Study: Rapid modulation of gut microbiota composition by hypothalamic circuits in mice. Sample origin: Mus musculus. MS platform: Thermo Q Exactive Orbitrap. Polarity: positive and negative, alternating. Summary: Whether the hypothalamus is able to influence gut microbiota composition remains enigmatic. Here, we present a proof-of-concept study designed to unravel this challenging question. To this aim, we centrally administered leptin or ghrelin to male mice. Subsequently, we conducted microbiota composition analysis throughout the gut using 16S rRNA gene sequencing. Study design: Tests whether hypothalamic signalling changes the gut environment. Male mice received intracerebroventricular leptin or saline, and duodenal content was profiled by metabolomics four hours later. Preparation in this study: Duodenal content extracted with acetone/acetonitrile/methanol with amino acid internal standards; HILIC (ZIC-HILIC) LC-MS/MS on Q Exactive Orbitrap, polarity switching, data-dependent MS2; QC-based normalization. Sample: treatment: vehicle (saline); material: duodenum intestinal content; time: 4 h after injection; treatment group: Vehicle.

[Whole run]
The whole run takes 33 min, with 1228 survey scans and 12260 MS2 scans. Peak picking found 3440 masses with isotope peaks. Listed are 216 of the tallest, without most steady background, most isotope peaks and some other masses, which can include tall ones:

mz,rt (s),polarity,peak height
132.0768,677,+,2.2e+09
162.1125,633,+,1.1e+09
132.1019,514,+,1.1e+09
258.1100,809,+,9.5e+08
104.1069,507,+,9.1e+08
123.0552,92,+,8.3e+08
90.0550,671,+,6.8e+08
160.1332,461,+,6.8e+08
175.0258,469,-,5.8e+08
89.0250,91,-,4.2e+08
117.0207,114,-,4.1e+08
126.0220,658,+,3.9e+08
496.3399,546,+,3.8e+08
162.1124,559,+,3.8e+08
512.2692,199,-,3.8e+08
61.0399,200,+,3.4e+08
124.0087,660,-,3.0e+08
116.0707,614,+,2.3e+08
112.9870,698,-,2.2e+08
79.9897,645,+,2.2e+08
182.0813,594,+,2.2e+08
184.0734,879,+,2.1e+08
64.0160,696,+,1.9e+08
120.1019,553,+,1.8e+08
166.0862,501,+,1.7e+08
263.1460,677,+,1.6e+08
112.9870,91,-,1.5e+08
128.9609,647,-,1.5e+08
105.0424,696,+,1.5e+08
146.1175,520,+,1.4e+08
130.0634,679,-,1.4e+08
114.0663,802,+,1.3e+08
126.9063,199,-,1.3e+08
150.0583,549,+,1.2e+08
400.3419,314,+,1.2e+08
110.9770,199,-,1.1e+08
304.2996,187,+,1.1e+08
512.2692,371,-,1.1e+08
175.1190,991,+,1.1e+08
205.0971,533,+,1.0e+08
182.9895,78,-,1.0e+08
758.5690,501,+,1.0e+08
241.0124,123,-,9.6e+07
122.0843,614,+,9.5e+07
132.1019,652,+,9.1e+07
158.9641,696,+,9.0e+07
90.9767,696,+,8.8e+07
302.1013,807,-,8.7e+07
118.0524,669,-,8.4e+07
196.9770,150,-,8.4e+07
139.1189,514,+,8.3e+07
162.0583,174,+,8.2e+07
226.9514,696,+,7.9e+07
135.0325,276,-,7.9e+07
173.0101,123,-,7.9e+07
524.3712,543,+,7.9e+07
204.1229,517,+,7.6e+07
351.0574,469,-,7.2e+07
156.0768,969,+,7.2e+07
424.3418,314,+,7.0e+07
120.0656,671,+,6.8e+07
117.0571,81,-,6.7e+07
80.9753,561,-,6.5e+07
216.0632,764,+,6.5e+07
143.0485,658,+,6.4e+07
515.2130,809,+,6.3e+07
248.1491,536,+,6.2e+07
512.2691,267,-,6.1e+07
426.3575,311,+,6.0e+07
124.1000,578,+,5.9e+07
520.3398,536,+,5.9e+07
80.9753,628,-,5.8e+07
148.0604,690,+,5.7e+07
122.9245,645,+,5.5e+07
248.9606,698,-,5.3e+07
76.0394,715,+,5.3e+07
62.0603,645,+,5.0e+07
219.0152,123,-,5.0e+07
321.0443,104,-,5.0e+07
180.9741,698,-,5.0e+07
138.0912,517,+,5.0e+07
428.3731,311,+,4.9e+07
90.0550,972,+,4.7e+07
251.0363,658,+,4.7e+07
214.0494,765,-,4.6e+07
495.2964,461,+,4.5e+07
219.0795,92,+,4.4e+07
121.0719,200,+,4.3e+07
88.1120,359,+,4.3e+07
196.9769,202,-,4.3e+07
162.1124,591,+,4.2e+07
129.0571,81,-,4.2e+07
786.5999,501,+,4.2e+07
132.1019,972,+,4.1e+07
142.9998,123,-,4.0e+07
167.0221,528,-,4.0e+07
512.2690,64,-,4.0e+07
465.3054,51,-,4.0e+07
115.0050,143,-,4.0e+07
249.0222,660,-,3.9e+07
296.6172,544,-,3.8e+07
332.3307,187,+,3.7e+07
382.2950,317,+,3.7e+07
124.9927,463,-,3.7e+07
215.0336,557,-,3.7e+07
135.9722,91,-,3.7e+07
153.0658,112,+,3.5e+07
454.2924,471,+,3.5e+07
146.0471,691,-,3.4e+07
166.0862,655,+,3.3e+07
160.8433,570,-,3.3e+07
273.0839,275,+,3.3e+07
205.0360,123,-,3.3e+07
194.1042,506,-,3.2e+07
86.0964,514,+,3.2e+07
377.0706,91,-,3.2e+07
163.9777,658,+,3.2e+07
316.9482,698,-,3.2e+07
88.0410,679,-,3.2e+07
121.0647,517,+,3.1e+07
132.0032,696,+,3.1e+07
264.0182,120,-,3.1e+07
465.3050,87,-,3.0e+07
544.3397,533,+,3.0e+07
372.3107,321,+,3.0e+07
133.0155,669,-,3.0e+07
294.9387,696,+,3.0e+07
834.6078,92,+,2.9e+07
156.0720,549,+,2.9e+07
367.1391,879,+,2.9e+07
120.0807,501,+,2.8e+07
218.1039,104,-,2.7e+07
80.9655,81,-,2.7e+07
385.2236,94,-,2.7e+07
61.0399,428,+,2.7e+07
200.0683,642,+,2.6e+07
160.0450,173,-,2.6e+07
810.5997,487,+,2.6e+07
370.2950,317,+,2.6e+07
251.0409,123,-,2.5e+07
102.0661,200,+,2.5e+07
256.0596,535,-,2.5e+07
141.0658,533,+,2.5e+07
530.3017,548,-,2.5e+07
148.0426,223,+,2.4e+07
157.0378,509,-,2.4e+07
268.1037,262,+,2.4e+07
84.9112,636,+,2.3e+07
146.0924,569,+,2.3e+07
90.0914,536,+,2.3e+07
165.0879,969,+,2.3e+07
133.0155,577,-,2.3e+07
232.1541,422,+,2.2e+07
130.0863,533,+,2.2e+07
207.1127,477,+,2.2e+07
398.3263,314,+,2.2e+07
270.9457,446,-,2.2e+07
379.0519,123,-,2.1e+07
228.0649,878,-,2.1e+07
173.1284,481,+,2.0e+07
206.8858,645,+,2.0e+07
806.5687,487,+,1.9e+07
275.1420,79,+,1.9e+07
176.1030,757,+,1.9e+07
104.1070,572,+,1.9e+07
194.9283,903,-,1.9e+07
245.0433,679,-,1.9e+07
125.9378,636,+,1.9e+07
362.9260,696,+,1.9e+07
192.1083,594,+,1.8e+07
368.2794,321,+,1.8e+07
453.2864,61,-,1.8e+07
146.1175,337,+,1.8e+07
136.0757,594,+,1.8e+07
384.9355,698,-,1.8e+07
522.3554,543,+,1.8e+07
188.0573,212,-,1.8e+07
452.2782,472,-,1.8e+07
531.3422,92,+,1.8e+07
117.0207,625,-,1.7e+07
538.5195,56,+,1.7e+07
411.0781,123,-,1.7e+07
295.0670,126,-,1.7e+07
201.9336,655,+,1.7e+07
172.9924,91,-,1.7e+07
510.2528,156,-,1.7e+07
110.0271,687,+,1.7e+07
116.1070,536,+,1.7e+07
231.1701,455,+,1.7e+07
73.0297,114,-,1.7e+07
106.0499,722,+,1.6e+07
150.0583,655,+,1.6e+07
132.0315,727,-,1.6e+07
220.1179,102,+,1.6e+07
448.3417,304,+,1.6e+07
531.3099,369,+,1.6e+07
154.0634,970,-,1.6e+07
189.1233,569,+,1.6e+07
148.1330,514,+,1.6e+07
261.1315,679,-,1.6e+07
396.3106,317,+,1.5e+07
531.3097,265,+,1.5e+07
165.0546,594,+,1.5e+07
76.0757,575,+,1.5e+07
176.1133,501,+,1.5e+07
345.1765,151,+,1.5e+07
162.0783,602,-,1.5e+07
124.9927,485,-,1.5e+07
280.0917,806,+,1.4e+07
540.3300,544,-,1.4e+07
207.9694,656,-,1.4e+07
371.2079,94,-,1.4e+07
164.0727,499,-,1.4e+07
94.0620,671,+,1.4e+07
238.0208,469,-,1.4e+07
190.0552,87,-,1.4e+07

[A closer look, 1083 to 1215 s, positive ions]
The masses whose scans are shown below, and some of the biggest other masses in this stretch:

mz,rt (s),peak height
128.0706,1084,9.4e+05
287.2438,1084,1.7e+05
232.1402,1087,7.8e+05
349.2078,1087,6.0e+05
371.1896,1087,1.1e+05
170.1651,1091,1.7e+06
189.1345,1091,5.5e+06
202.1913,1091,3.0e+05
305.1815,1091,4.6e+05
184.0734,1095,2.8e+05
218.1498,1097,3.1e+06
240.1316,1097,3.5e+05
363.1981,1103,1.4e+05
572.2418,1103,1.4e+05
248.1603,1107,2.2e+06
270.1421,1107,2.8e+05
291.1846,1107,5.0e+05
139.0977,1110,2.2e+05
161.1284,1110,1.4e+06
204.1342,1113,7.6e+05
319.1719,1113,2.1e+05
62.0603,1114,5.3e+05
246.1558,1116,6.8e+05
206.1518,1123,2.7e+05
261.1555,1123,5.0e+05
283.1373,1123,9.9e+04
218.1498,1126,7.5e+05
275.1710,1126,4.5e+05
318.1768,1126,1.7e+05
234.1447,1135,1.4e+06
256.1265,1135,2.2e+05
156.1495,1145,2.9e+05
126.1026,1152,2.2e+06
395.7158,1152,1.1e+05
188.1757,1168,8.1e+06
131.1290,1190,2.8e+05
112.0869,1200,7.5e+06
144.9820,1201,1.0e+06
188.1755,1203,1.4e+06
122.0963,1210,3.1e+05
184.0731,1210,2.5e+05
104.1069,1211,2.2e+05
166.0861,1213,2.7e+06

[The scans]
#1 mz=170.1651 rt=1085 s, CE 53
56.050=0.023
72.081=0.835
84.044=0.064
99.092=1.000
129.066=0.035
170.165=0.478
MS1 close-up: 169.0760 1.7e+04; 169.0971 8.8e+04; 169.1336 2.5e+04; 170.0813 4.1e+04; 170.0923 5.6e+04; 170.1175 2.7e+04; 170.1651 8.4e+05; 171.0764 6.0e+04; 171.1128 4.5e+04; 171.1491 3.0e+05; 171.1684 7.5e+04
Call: Composition C9H20N3+; not identified further. Confidence 1.00.
Peak assignments:
  72.081 C4H10N+ loss of C5H10N2
  99.092 C5H11N2+ loss of C4H9N
  170.165 precursor

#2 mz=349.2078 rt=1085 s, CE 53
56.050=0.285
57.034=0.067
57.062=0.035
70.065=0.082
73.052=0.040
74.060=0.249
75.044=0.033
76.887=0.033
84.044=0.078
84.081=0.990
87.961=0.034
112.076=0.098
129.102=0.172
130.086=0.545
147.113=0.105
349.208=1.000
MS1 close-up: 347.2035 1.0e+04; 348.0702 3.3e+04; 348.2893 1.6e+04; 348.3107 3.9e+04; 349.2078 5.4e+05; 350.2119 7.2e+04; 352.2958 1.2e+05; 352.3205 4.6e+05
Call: C14H29N4O6+; most likely C14H28N4O6 as [M+H]+. No structure assigned. Confidence 0.96. Class: Polypeptides.
Possible structures for C14H28N4O6 [M+H]+ (probability):
  0.47 Thr-Thr-Lys, CC(O)C(N)C(=O)NC(C(=O)NC(CCCCN)C(=O)O)C(C)O
  0.04 Thr-Lys-Thr, CC(O)C(N)C(=O)NC(CCCCN)C(=O)NC(C(=O)O)C(C)O
  0.49 none of these
Peak assignments:
  56.050 C3H6N+
  57.034 C3H5O+
  70.065 C4H8N+
  74.060 C3H8NO+
  84.044 C4H6NO+
  84.081 C5H10N+
  112.076 C6H10NO+
  129.102 C6H13N2O+
  130.086 C6H12NO2+
  147.113 C6H15N2O2+
  349.208 precursor

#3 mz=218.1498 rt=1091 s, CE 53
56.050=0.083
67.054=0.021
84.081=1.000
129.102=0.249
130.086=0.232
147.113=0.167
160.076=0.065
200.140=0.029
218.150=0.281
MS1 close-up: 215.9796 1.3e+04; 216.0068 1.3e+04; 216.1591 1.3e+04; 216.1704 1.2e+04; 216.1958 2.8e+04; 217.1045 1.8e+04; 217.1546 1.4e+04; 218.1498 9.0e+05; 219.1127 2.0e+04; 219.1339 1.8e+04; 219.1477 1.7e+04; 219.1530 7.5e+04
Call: Composition C9H20N3O3+; not identified further. Confidence 1.00. Class: Carboxylic acids and derivatives.
Peak assignments:
  56.050 C3H6N+
  84.081 C5H10N+
  129.102 C6H13N2O+ loss of C3H7NO2
  130.086 C6H12NO2+ loss of C3H8N2O
  147.113 C6H15N2O2+ loss of C3H5NO
  218.150 precursor

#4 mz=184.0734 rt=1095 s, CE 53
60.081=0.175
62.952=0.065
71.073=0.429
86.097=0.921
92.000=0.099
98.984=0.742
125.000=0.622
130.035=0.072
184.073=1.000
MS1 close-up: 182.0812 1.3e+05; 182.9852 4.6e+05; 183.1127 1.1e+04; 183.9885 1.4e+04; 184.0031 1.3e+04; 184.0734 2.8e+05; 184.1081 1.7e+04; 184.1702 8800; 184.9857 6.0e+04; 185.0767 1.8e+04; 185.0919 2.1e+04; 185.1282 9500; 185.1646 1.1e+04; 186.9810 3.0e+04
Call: [M]+ of C5H15NO4P: Phosphocholine, C[N+](C)(C)CCOP(=O)([O-])O. Confidence 0.95.
Possible structures for C5H14NO4P [M]+ (probability):
  0.95 Phosphocholine, C[N+](C)(C)CCOP(=O)([O-])O
  0.05 none of these
Peak assignments:
  60.081 C3H10N+ protonated trimethylamine
  86.097 C5H12N+ loss of H3PO4
  98.984 H4O4P+ loss of C5H11N
  125.000 C2H6O4P+ loss of C3H9N
  184.073 precursor

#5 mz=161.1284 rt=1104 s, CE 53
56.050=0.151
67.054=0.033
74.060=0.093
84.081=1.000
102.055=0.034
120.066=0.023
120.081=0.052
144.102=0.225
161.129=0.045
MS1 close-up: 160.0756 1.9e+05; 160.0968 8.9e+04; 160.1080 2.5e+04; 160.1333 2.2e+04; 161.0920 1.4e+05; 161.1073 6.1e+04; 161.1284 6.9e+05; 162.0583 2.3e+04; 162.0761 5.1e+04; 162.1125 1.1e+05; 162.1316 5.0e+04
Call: Composition C7H17N2O2+; not identified further. Confidence 1.00. Class: Carboxylic acids and derivatives.
Peak assignments:
  56.050 C3H6N+
  74.060 C3H8NO+ loss of C4H9NO
  84.081 C5H10N+ loss of C2H7NO2
  144.102 C7H14NO2+ loss of NH3
  161.129 precursor

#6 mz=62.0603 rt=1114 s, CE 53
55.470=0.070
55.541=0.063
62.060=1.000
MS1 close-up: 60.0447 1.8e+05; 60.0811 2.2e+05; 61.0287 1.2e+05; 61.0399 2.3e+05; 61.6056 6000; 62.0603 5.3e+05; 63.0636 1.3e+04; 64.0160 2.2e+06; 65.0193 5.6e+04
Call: Tentative composition C2H8NO+. Possibly formed in the source.

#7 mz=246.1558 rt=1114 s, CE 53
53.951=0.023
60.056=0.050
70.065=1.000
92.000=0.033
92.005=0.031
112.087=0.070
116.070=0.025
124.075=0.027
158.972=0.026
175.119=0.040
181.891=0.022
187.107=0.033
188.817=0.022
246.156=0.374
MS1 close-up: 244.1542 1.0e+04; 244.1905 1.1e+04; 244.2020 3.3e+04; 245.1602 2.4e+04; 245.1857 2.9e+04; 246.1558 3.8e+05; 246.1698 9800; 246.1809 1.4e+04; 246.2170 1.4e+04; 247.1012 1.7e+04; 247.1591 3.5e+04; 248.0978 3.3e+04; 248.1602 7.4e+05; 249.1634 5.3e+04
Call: C9H20N5O3+; most likely C9H19N5O3 as [M+H]+. No structure assigned. Confidence 0.96. Class: Carboxylic acids and derivatives.
Possible structures for C9H19N5O3 [M+H]+ (probability):
  0.24 Arginylalanine, CC(NC(=O)C(N)CCCNC(=N)N)C(=O)O
  0.05 alanylarginine, CC(N)C(=O)NC(CCCN=C(N)N)C(=O)O
  0.71 none of these
Peak assignments:
  70.065 C4H8N+
  112.087 C5H10N3+
  175.119 C6H15N4O2+ loss of C3H5NO
  246.156 precursor

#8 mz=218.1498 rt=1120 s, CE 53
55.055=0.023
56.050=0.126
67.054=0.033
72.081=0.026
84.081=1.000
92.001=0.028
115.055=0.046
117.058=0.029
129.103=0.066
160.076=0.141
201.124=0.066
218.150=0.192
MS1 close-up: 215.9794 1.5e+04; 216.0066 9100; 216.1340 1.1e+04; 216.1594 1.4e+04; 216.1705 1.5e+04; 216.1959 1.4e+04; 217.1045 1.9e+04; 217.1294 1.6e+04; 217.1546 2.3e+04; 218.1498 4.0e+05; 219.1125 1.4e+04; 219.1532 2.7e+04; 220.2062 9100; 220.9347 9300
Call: Composition C9H20N3O3+; not identified further. Confidence 1.00. Class: Carboxylic acids and derivatives.
Peak assignments:
  56.050 C3H6N+
  84.081 C5H10N+
  129.103 C6H13N2O+ loss of C3H7NO2
  201.124 C9H17N2O3+ loss of NH3
  218.150 precursor

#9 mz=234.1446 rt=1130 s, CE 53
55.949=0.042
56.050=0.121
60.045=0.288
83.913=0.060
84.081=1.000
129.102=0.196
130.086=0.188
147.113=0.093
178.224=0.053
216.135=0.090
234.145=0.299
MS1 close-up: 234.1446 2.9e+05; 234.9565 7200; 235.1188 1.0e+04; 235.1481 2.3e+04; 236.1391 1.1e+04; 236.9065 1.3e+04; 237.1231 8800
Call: [M+H]+ of C9H19N3O4; probably Seryl-lysine, NCCCCC(NC(=O)C(N)CO)C(=O)O or a near isomer. Confidence 0.77. Class: Carboxylic acids and derivatives.
Peak assignments:
  56.050 C3H6N+
  60.045 C2H6NO+
  84.081 C5H10N+
  129.102 C6H13N2O+
  130.086 C6H12NO2+
  147.113 C6H15N2O2+ loss of C3H5NO2
  216.135 C9H18N3O3+ loss of H2O
  234.145 precursor

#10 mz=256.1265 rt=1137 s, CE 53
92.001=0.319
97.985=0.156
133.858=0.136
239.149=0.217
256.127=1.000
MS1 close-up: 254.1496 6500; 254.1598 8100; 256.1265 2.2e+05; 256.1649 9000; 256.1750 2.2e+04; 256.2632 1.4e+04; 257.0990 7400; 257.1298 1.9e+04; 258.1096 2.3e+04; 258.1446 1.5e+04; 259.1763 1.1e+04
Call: Elutes with scan 9, and the two masses fit one molecule, C9H19N3O4, as [M+H]+ there and [M+Na]+ here. [M+Na]+ of C9H19N3O4; probably Seryl-lysine, NCCCCC(NC(=O)C(N)CO)C(=O)O or a near isomer. Confidence 0.71. Class: Carboxylic acids and derivatives. This ion alone may not settle the call.
Peak assignments:
  92.001 C4N2O+•
  97.985 CHNNaO3+
  256.127 precursor

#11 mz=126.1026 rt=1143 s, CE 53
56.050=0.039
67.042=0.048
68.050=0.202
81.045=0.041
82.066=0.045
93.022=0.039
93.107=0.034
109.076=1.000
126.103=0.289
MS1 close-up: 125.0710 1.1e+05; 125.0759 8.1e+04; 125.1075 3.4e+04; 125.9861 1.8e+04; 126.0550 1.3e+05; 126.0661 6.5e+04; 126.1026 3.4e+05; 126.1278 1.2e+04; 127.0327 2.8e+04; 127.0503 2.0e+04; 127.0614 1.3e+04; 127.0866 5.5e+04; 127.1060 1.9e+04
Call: Composition C6H12N3+; not identified further. Confidence 1.00. Class: Organonitrogen compounds.
Peak assignments:
  68.050 C4H6N+ loss of C2H6N2
  81.045 C4H5N2+ loss of C2H7N
  82.066 C5H8N+ loss of CH4N2
  109.076 C6H9N2+ loss of NH3
  126.103 precursor

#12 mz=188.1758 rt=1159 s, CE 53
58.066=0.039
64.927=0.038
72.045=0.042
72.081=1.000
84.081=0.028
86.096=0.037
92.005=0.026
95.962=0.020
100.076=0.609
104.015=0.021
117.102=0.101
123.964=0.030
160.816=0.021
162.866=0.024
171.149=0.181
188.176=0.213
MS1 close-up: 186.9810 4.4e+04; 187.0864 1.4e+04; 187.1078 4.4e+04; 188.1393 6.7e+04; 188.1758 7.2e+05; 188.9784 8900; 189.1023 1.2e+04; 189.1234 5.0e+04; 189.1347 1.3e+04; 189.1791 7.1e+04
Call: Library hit: N1-Acetylspermidine; C9H21N3O; [M+H]+; CC(=O)NCCCNCCCCN. A positional isomer or stereoisomer could give the same spectrum. Class: Carboximidic acids and derivatives.
Peak assignments:
  58.066 C3H8N+
  72.045 C3H6NO+
  72.081 C4H10N+ from *CCCCN
  84.081 C5H10N+
  86.096 C5H12N+
  100.076 C5H10NO+ from *CCCNC(C)=O
  117.102 C5H13N2O+ from *NCCCNC(C)=O
  171.149 C9H19N2O+ loss of NH3
  188.176 precursor

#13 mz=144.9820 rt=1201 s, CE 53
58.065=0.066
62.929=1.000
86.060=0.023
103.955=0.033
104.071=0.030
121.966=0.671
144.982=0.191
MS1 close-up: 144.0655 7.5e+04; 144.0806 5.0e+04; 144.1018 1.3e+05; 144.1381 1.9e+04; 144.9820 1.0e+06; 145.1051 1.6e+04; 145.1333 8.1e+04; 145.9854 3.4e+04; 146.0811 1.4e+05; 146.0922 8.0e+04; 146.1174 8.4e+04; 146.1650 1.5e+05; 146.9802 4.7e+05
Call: Reads as inorganic or metal-containing ion. Confidence 0.80.

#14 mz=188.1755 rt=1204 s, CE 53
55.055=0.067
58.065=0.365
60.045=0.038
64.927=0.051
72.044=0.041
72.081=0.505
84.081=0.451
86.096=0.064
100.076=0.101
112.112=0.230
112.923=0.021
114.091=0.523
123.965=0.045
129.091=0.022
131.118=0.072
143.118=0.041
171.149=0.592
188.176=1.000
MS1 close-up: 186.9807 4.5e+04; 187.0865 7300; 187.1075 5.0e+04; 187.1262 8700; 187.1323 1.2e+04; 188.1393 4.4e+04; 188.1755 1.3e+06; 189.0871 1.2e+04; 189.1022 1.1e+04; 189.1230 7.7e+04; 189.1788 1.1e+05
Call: [M+H]+ of N8-Acetylspermidine (C9H21N3O); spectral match. C(CCCN=C(C)O)NCCCN. Compound class: Organic acids and derivatives / Carboximidic acids and derivatives.
Peak assignments:
  55.055 C4H7+
  58.065 C3H8N+
  60.045 C2H6NO+
  72.044 C3H6NO+
  72.081 C4H10N+
  84.081 C5H10N+
  100.076 C5H10NO+ from *CCCN=C(C)O
  112.112 C7H14N+ loss of C2H8N2O
  114.091 C6H12NO+ from *CCCCN=C(C)O
  131.118 C6H15N2O+ from *NCCCCN=C(C)O
  143.118 C7H15N2O+ loss of C2H7N
  171.149 C9H19N2O+ loss of NH3
  188.176 precursor

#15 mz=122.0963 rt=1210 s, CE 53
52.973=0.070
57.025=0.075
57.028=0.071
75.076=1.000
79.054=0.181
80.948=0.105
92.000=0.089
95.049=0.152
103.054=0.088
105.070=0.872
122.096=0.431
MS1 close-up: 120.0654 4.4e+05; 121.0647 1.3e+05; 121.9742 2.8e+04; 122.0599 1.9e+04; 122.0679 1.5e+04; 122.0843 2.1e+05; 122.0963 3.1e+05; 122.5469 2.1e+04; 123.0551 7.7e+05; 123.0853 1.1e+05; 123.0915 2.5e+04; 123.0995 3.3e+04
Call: Composition C8H12N+; not identified further.

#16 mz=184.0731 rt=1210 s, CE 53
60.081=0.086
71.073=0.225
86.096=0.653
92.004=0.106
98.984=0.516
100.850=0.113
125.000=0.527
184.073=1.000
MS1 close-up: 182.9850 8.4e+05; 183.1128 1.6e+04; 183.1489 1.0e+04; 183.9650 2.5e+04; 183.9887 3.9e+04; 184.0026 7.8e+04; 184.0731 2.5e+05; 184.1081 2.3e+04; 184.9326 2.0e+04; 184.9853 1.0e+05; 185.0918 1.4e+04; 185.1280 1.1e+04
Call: [M]+ of C5H15NO4P: Phosphocholine, C[N+](C)(C)CCOP(=O)([O-])O. Confidence 0.95.
Possible structures for C5H14NO4P [M]+ (probability):
  0.95 Phosphocholine, C[N+](C)(C)CCOP(=O)([O-])O
  0.05 none of these
Peak assignments:
  60.081 C3H10N+ protonated trimethylamine
  86.096 C5H12N+ loss of H3PO4
  98.984 H4O4P+ loss of C5H11N
  125.000 C2H6O4P+ loss of C3H9N
  184.073 precursor

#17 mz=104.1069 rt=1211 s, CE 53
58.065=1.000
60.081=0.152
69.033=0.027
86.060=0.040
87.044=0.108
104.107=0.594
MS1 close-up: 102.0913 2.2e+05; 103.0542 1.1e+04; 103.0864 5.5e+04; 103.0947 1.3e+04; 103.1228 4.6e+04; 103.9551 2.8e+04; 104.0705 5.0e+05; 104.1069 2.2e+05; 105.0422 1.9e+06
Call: Composition C5H14NO+; not identified further. Confidence 1.00. Class: Organonitrogen compounds.
Peak assignments:
  58.065 C3H8N+ loss of C2H6O
  60.081 C3H10N+ loss of C2H4O
  104.107 precursor

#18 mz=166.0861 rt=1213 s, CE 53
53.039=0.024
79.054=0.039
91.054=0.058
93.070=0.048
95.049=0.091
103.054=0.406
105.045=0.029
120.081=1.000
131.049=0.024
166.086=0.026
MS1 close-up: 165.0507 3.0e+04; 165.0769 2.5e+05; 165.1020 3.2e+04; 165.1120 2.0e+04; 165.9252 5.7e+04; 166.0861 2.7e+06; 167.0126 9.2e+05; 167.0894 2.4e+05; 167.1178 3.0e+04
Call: Phenylalanine, C9H11NO2, [M+H]+, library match (level 2). SMILES c1ccccc1CC(N)C(=O)O Regioisomers cannot be ruled out by MS2. Belongs to Carboxylic acids and derivatives.
Peak assignments:
  53.039 C4H5+
  79.054 C6H7+ from *c1ccccc1
  91.054 C7H7+ benzyl/tropylium
  93.070 C7H9+ from *Cc1ccccc1
  95.049 C6H7O+ loss of C3H5NO
  103.054 C8H7+ loss of CH5NO2
  120.081 C8H10N+ phenylalanine immonium
  166.086 precursor

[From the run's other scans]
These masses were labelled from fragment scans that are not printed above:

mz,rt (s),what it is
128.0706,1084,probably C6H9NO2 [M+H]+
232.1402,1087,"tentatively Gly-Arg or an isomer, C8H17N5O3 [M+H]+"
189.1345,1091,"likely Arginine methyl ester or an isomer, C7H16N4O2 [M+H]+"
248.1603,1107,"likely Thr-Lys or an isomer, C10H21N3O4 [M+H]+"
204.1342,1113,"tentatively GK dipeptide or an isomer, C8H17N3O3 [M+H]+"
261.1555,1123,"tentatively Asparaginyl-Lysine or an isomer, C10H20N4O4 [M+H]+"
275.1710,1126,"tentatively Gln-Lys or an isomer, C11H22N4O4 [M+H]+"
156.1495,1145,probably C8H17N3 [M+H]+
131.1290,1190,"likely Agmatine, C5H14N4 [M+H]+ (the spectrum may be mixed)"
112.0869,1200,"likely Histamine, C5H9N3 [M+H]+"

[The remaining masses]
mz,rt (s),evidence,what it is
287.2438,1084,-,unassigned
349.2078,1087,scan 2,probably C14H28N4O6 [M+H]+
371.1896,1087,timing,probably [M+Na]+ of the molecule that gives 349.2078 (C14H28N4O6)
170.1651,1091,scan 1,C9H20N3+
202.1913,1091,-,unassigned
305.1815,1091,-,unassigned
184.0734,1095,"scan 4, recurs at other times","Phosphocholine, C5H15NO4P [M]+ (perhaps background, or a peak's tail)"
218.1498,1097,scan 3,C9H20N3O3+
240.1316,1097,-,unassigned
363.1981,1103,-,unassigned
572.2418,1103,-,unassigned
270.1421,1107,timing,probably [M+Na]+ of the molecule that gives 248.1603 (likely Thr-Lys or an isomer)
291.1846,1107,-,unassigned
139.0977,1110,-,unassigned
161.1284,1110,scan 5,C7H17N2O2+
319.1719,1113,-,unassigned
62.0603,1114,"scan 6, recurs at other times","tentatively C2H8NO+ (perhaps background, or a peak's tail)"
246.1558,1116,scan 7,probably C9H19N5O3 [M+H]+
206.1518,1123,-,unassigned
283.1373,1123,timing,probably [M+Na]+ of the molecule that gives 261.1555 (tentatively Asparaginyl-Lysine or an isomer)
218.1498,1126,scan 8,C9H20N3O3+
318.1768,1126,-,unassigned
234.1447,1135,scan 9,"likely Seryl-lysine or an isomer, C9H19N3O4 [M+H]+"
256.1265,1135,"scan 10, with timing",probably [M+Na]+ of the molecule that gives 234.1447 (likely Seryl-lysine or an isomer)
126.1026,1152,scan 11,C6H12N3+
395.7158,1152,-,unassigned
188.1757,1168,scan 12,"putatively N1-Acetylspermidine, C9H21N3O [M+H]+"
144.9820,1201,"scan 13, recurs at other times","probably an inorganic or metal-containing ion (perhaps background, or a peak's tail)"
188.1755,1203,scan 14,"putatively N8-Acetylspermidine, C9H21N3O [M+H]+"
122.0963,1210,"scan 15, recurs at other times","probably C8H12N+ (perhaps background, or a peak's tail)"
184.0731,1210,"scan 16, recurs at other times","Phosphocholine, C5H15NO4P [M]+ (perhaps background, or a peak's tail)"
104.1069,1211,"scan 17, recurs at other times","C5H14NO+ (perhaps background, or a peak's tail)"
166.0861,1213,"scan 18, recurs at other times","putatively Phenylalanine, C9H11NO2 [M+H]+ (perhaps background, or a peak's tail)"

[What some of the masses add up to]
- At 1087 s, 2 masses probably come from one molecule, C14H28N4O6: 349.2078 [M+H]+ and 371.1896 [M+Na]+.
- At 1107 s, 2 masses probably come from one molecule, likely Thr-Lys or an isomer (C10H21N3O4): 248.1603 [M+H]+ and 270.1421 [M+Na]+.
- At 1123 s, 2 masses probably come from one molecule, tentatively Asparaginyl-Lysine or an isomer (C10H20N4O4): 261.1555 [M+H]+ and 283.1373 [M+Na]+.
- At 1135 s, 2 masses probably come from one molecule, likely Seryl-lysine or an isomer (C9H19N3O4): 234.1447 [M+H]+ and 256.1265 [M+Na]+.